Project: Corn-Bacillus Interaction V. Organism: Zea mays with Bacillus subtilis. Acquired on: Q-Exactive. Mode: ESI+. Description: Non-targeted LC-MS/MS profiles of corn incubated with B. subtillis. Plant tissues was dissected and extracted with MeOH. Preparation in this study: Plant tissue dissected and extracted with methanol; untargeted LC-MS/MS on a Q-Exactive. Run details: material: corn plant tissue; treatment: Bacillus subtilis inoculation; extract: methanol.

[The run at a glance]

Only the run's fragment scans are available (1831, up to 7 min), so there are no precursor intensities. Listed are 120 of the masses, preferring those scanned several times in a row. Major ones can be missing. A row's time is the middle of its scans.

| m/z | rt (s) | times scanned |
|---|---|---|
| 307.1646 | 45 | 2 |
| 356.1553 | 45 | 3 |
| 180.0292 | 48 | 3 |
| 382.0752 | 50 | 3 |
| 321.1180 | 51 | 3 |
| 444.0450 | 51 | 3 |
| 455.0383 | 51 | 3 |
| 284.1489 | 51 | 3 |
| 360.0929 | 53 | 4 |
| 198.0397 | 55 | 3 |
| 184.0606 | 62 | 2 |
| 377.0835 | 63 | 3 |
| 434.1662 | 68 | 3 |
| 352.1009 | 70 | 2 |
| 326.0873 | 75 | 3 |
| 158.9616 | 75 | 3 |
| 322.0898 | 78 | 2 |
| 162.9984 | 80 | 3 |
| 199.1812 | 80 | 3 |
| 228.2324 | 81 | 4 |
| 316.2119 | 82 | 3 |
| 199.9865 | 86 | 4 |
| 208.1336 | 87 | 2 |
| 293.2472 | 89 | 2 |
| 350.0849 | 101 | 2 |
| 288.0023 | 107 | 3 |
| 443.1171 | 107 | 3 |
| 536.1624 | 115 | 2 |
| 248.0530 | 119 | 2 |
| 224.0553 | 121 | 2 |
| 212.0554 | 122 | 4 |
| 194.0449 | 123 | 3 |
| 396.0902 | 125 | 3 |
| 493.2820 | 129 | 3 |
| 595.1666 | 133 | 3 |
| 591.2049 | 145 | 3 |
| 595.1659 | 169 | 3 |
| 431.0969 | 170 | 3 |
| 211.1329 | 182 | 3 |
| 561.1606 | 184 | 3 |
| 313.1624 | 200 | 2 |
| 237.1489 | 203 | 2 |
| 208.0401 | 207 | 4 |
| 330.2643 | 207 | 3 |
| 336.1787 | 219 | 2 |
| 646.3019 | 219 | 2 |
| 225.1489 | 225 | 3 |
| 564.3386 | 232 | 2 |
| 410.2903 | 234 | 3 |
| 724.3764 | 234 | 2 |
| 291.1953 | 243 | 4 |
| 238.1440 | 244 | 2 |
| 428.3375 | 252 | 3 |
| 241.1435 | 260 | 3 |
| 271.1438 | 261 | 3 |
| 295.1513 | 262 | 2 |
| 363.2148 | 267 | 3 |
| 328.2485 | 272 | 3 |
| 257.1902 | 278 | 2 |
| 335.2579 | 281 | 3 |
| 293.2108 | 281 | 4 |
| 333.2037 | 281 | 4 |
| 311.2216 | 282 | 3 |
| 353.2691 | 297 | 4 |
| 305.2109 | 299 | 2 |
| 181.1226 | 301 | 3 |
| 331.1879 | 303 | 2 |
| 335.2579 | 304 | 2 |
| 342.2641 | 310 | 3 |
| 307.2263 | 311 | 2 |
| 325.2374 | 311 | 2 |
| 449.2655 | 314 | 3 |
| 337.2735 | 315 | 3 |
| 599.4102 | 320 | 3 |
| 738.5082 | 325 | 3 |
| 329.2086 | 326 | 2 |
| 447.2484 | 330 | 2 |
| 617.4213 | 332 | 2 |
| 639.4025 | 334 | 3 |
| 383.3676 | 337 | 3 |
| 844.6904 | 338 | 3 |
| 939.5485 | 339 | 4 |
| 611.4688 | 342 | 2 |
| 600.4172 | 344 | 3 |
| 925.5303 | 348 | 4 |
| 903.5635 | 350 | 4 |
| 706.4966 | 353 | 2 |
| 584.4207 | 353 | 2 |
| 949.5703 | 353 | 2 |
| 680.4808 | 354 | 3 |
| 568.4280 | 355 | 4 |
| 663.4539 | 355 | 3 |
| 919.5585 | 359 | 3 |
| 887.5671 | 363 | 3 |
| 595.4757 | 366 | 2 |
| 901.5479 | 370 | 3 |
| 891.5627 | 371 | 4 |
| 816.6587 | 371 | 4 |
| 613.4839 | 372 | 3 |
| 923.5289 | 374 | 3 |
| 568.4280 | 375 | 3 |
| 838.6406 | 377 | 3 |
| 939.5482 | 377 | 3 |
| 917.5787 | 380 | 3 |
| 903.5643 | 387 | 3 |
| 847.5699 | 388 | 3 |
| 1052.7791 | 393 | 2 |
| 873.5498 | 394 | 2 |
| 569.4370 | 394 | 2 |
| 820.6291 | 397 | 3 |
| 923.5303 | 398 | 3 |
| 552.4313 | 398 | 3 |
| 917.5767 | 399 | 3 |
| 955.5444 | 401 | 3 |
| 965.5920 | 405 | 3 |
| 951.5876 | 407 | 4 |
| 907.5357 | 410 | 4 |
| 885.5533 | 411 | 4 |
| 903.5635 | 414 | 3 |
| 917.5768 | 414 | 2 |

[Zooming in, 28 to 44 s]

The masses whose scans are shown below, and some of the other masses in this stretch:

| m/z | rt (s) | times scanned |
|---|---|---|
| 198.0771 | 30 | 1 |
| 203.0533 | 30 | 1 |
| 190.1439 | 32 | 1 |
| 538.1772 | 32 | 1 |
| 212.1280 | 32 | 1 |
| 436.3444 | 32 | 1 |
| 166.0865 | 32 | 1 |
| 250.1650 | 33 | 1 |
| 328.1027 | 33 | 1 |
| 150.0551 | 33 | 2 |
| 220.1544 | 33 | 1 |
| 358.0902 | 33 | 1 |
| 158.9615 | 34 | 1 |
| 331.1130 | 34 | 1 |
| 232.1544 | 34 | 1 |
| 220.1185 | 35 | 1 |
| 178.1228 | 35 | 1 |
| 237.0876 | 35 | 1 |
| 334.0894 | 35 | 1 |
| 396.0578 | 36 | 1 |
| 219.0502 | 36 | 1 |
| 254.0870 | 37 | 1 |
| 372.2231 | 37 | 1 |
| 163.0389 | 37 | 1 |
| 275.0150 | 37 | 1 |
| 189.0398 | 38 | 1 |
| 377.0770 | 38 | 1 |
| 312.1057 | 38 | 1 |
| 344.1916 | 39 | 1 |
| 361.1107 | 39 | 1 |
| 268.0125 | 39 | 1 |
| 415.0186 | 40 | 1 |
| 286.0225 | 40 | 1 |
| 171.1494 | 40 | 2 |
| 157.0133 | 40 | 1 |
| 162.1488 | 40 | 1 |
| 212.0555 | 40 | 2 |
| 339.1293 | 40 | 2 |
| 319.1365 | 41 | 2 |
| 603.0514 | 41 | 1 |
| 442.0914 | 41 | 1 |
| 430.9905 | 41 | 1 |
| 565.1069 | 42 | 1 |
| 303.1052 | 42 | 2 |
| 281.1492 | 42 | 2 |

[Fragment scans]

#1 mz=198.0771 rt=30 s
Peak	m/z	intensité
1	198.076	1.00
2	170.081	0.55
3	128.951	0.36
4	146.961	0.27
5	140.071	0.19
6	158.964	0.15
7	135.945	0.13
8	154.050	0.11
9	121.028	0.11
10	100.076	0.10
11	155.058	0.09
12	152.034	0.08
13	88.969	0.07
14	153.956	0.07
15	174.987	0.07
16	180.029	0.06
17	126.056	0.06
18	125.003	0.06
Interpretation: Precursor loses CO to 170.081, C2H6O to 152.034. Fragments with one fitting formula: 170.081 C8H12NO3+, 154.050 C7H8NO3+, 140.071 C7H10NO2+, 100.076 C5H10NO+. Formula: undetermined. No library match.

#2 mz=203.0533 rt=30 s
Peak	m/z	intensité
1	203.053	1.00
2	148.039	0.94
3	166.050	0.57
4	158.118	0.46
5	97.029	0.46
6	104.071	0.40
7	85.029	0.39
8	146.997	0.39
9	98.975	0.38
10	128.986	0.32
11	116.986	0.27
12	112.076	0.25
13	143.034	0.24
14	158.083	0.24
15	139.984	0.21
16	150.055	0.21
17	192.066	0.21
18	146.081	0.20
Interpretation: Fragments with one fitting formula: 143.034 C6H7O4+, 97.029 C5H5O2+, 85.029 C4H5O2+. Formula: undetermined. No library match.

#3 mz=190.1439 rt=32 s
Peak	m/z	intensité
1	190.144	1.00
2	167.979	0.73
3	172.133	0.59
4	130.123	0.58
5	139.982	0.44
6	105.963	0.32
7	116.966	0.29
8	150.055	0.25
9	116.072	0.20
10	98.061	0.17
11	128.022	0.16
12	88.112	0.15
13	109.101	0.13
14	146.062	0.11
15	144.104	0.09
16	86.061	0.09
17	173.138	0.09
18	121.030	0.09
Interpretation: Ion C9H20NO3+, likely [M+H]+ of C9H19NO3; structure open.

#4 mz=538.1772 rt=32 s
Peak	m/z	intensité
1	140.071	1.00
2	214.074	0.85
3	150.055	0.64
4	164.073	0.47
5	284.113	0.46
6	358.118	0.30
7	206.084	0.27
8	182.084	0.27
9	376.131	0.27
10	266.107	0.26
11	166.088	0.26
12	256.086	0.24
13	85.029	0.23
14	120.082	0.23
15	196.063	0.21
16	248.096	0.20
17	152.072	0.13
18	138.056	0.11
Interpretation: Fragments with one fitting formula: 140.071 C7H10NO2+. Formula: undetermined. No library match.

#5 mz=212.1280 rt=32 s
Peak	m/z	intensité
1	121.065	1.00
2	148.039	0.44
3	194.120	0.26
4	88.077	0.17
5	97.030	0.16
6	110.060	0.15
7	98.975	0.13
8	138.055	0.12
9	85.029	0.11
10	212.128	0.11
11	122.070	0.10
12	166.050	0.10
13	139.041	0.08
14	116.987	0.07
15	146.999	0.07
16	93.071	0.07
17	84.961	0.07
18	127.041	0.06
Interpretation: Ion C11H18NO3+, likely [M+H]+ of C11H17NO3; structure open. A better scan would help confirm this. (p = 0.85).
Candidates for C11H17NO3 [M+H]+, with the chance of each:
  CC(NCCc1ccc(O)cc1)C(O)O, p=0.19
  OCC(O)CNCCc1ccc(O)cc1, p=0.04
  something else, p=0.77
Peak formulas, by exact mass:
  85.029: C4H5O2+
  88.077: C4H10NO+
  93.071: C7H9+
  110.060: C6H8NO+
  121.065: C8H9O+
  138.055: C7H8NO2+
  212.128: C11H18NO3+ (precursor)

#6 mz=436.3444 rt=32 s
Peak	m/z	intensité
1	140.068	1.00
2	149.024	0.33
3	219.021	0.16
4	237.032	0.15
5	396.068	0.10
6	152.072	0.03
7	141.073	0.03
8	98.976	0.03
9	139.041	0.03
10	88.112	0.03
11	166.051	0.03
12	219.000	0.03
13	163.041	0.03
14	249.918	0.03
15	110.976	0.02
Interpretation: Best ion formula, uncertain: C26H46NO4+. A better scan would help confirm this. Some main peaks are unassigned, so the spectrum may be mixed.

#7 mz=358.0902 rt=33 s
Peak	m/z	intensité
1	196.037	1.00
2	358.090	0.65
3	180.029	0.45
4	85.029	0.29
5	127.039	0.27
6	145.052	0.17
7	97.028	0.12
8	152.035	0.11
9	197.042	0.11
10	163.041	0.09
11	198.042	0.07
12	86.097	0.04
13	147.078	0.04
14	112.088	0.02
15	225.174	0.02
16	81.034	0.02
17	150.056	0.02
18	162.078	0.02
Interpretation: Precursor loses C6H10O5 to 196.037. Fragments with one fitting formula: 127.039 C6H7O3+, 97.028 C5H5O2+, 85.029 C4H5O2+. Formula: undetermined. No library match.

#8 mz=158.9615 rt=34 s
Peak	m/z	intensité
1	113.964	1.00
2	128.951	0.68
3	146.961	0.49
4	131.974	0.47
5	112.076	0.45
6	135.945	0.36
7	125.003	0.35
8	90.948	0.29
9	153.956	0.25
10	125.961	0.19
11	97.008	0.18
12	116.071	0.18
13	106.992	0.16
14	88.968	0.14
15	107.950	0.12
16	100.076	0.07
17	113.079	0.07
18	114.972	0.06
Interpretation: Reads as salt cluster ion. (p = 0.80)

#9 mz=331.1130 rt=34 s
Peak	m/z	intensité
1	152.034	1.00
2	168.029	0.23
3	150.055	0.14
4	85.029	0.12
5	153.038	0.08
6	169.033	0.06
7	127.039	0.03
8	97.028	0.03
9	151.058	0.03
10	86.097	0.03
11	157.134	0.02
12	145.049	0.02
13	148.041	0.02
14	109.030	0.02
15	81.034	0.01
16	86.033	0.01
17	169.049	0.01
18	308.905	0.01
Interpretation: Ion C13H19N2O8+, likely [M+NH4]+ of C13H15NO8; structure open. (p = 0.71).
Peak formulas, by exact mass:
  85.029: C4H5O2+
  150.055: C8H8NO2+
  152.034: C7H6NO3+
  168.029: C7H6NO4+

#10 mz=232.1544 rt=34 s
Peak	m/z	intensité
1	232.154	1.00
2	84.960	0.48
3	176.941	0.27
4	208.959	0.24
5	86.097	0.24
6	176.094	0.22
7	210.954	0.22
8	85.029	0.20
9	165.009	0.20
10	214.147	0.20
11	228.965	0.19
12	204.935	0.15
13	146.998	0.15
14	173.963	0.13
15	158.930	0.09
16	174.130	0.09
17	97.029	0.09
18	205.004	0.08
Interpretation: Best ion formula, uncertain: C11H22NO4+. Some main peaks are unassigned, so the spectrum may be mixed.

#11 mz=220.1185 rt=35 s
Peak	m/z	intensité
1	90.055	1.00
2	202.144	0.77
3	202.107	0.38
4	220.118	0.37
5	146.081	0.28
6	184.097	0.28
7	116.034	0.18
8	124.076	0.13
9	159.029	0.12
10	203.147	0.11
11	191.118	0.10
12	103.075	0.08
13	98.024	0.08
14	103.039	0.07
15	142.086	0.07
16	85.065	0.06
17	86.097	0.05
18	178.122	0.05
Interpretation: [M+H]+ of C9H17NO5, probably pantothenic acid, CC(C)(CO)C(O)C(=O)NCCC(=O)O. (p = 0.83).
Candidates for C9H17NO5 [M+H]+, with the chance of each:
  pantothenic acid, CC(C)(CO)C(O)C(=O)NCCC(=O)O, p=0.83
  something else, p=0.17
Peak formulas, by exact mass:
  85.065: C5H9O+
  86.097: C5H12N+
  90.055: C3H8NO2+
  98.024: C4H4NO2+
  103.039: C4H7O3+
  103.075: C5H11O2+
  116.034: C4H6NO3+
  124.076: C7H10NO+
  142.086: C7H12NO2+
  146.081: C6H12NO3+
  184.097: C9H14NO3+
  202.107: C9H16NO4+
  220.118: C9H18NO5+ (precursor)

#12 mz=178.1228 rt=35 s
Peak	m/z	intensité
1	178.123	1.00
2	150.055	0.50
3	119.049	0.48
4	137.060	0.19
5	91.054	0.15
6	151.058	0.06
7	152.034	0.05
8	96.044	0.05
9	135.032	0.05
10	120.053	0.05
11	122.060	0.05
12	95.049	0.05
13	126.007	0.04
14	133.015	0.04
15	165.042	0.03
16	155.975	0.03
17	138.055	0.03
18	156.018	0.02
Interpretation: Best ion formula, uncertain: C11H16NO+.

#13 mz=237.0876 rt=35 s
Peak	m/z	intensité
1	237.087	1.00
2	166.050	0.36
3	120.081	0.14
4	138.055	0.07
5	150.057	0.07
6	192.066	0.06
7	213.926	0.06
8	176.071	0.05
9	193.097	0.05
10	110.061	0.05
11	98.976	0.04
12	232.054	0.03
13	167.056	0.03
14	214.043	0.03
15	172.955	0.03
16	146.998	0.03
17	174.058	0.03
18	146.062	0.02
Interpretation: Reads as calcium adduct ion (CaC5H17N4O4+). (p = 0.54)

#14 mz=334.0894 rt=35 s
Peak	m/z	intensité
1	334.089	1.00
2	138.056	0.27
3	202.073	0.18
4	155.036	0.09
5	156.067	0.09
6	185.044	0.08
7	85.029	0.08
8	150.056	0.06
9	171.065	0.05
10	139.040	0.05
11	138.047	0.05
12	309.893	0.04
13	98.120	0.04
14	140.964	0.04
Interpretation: Best ion formula, uncertain: C14H17NNaO7+. This ion alone may not settle the call.

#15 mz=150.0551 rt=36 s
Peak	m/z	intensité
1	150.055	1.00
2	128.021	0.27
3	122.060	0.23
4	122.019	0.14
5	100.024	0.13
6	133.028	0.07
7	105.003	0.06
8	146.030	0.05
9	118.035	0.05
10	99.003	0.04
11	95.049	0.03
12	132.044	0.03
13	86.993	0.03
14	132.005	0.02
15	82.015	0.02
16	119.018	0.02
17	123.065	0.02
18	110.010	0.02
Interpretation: Best ion formula, uncertain: C8H8NO2+. A better scan would help confirm this.

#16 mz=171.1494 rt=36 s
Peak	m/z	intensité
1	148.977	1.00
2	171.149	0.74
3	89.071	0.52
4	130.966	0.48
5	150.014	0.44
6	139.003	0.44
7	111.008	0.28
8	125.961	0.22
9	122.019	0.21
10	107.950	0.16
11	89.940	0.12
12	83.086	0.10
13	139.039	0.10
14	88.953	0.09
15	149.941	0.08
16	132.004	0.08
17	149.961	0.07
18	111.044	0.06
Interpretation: Best ion formula, uncertain: C9H19N2O+. This spectrum alone may not be enough to confirm it. Some main peaks are unassigned, so the spectrum may be mixed.

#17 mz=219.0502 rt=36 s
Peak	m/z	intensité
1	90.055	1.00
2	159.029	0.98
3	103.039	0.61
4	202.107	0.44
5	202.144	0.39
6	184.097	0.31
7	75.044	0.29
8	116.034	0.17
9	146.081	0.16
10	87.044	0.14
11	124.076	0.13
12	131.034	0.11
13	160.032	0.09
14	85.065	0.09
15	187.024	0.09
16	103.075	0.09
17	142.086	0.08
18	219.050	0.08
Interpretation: Best ion formula, uncertain: C8H11O7+. A better scan would help confirm this. Some main peaks are unassigned, so the spectrum may be mixed.

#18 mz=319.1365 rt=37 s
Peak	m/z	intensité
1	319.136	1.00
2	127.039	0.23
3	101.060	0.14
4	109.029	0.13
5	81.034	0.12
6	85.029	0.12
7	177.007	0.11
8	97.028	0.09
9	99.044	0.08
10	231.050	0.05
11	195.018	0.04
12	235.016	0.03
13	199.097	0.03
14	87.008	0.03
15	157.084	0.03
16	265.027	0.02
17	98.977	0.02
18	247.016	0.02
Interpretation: Ion C12H24NaO8+, likely [M+Na]+ of C12H24O8; structure open. A better scan would help confirm this. (p = 0.72).
Peak formulas, by exact mass:
  81.034: C5H5O+
  85.029: C4H5O2+
  87.008: C3H3O3+
  97.028: C5H5O2+
  99.044: C5H7O2+
  101.060: C5H9O2+
  109.029: C6H5O2+
  127.039: C6H7O3+
  157.084: C6H14NaO3+
  199.097: C10H15O4+
  319.136: C12H24NaO8+ (precursor)

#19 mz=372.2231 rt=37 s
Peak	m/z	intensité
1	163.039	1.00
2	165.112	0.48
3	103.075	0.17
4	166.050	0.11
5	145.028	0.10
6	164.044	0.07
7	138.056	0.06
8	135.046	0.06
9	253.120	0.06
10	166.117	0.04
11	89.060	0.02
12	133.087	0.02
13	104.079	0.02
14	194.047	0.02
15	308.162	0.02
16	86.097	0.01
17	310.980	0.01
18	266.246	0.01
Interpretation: Fragments with one fitting formula: 165.112 C7H17O4+, 103.075 C5H11O2+. Formula: undetermined. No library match.

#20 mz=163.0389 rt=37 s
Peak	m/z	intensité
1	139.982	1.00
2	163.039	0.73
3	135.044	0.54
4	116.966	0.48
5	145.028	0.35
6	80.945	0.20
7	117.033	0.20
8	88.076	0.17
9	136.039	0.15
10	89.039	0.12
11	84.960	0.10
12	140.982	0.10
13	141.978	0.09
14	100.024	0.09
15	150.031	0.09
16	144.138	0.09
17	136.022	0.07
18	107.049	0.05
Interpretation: Best ion formula, uncertain: C9H7O3+. Some main peaks are unassigned, so the spectrum may be mixed.

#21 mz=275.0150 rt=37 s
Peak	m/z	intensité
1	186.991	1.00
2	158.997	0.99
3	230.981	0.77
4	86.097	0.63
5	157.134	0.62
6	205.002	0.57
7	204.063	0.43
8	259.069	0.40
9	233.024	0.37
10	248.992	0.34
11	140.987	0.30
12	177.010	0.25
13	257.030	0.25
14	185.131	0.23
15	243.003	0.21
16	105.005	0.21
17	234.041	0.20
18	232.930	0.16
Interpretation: Formula: undetermined. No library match.

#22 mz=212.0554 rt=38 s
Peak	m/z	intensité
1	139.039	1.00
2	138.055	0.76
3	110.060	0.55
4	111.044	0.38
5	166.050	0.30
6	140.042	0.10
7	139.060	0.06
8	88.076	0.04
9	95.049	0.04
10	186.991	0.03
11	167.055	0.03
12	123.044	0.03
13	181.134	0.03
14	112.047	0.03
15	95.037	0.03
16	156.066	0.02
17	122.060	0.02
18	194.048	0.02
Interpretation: [M+H]+ of C9H9NO5, probably DIMBOA, COc1ccc2c(c1)OC(O)C(=O)N2O. (p = 0.74).
Candidates for C9H9NO5 [M+H]+, with the chance of each:
  DIMBOA, COc1ccc2c(c1)OC(O)C(=O)N2O, p=0.74
  2,5-dihydroxy-7-methoxy-4H-1,4-benzoxazin-3-one, COc1cc(O)c2c(c1)OC(O)C(=O)N2, p=0.03
  something else, p=0.23
Peak formulas, by exact mass:
  110.060: C6H8NO+
  111.044: C6H7O2+
  138.055: C7H8NO2+
  139.039: C7H7O3+
  166.050: C8H8NO3+

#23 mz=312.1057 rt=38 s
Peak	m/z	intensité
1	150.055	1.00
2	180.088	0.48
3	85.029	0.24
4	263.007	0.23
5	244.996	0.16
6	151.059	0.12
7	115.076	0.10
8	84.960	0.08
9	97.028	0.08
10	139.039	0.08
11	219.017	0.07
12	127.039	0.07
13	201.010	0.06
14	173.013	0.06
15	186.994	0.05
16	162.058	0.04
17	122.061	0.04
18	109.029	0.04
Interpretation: Best ion formula, uncertain: C14H18NO7+. (p = 0.72).
Peak formulas, by exact mass:
  85.029: C4H5O2+
  97.028: C5H5O2+
  115.076: C6H11O2+
  127.039: C6H7O3+
  139.039: C7H7O3+
  150.055: C8H8NO2+

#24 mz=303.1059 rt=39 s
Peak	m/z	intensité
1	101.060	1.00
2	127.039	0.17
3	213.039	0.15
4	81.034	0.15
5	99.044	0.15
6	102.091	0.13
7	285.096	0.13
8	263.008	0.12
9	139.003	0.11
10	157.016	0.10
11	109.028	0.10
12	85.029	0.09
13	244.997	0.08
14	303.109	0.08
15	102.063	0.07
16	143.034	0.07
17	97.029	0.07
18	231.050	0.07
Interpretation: Best ion formula, uncertain: C13H19O8+. This ion alone may not settle the call. (p = 0.64).
Peak formulas, by exact mass:
  81.034: C5H5O+
  85.029: C4H5O2+
  97.029: C5H5O2+
  99.044: C5H7O2+
  101.060: C5H9O2+
  109.028: C6H5O2+
  127.039: C6H7O3+
  143.034: C6H7O4+
  213.039: C9H9O6+
  231.050: C9H11O7+
  285.096: C13H17O7+
  303.109: C13H19O8+ (precursor)

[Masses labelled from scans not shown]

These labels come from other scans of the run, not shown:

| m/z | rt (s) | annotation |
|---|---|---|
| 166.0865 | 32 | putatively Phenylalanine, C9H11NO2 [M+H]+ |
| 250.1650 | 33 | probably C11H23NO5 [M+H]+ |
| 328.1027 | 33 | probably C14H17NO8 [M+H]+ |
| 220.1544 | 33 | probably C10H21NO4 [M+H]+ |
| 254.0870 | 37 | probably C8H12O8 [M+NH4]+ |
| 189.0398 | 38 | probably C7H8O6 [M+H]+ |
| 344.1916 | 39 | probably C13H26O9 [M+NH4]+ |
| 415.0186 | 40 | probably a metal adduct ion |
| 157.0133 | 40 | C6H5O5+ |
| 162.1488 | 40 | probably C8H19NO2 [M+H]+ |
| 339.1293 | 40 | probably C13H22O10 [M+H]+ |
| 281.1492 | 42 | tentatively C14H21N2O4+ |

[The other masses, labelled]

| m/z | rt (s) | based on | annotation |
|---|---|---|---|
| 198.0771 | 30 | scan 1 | unknown |
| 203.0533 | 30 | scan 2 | unknown |
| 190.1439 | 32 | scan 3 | probably C9H19NO3 [M+H]+ |
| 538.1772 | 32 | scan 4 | unknown |
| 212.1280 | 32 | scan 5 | probably C11H17NO3 [M+H]+ |
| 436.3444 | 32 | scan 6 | tentatively C26H46NO4+ (the spectrum may be mixed) |
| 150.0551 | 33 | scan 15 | tentatively C8H8NO2+ |
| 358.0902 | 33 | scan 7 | unknown |
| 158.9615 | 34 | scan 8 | probably a salt cluster ion |
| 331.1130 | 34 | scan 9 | probably C13H15NO8 [M+NH4]+ |
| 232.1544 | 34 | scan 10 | tentatively C11H22NO4+ (the spectrum may be mixed) |
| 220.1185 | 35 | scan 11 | likely pantothenic acid, C9H17NO5 [M+H]+ |
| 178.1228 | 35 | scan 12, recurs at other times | tentatively C11H16NO+ (perhaps background, or a peak's tail) |
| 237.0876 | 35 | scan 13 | probably a calcium adduct ion |
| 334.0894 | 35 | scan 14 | tentatively C14H17NNaO7+ |
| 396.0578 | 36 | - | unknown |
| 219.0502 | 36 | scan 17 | tentatively C8H11O7+ (the spectrum may be mixed) |
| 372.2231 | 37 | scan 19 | unknown |
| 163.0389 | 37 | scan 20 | tentatively C9H7O3+ (the spectrum may be mixed) |
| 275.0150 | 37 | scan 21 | unknown |
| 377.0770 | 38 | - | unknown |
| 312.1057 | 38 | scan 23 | tentatively C14H18NO7+ |
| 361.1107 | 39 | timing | probably [M+Na]+ of the molecule that gives 339.1293 (C13H22O10) |
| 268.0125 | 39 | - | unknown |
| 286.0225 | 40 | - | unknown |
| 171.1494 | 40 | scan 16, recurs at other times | tentatively C9H19N2O+ (the spectrum may be mixed) (perhaps background, or a peak's tail) |
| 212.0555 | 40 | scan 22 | likely DIMBOA, C9H9NO5 [M+H]+ |
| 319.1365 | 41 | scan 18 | probably C12H24O8 [M+Na]+ |
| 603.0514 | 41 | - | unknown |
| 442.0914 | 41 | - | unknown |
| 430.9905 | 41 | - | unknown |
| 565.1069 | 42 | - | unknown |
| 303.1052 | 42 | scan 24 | tentatively C13H19O8+ |

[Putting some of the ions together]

- At 40 s, 2 masses probably come from one molecule, C13H22O10: 339.1293 [M+H]+ and 361.1107 [M+Na]+.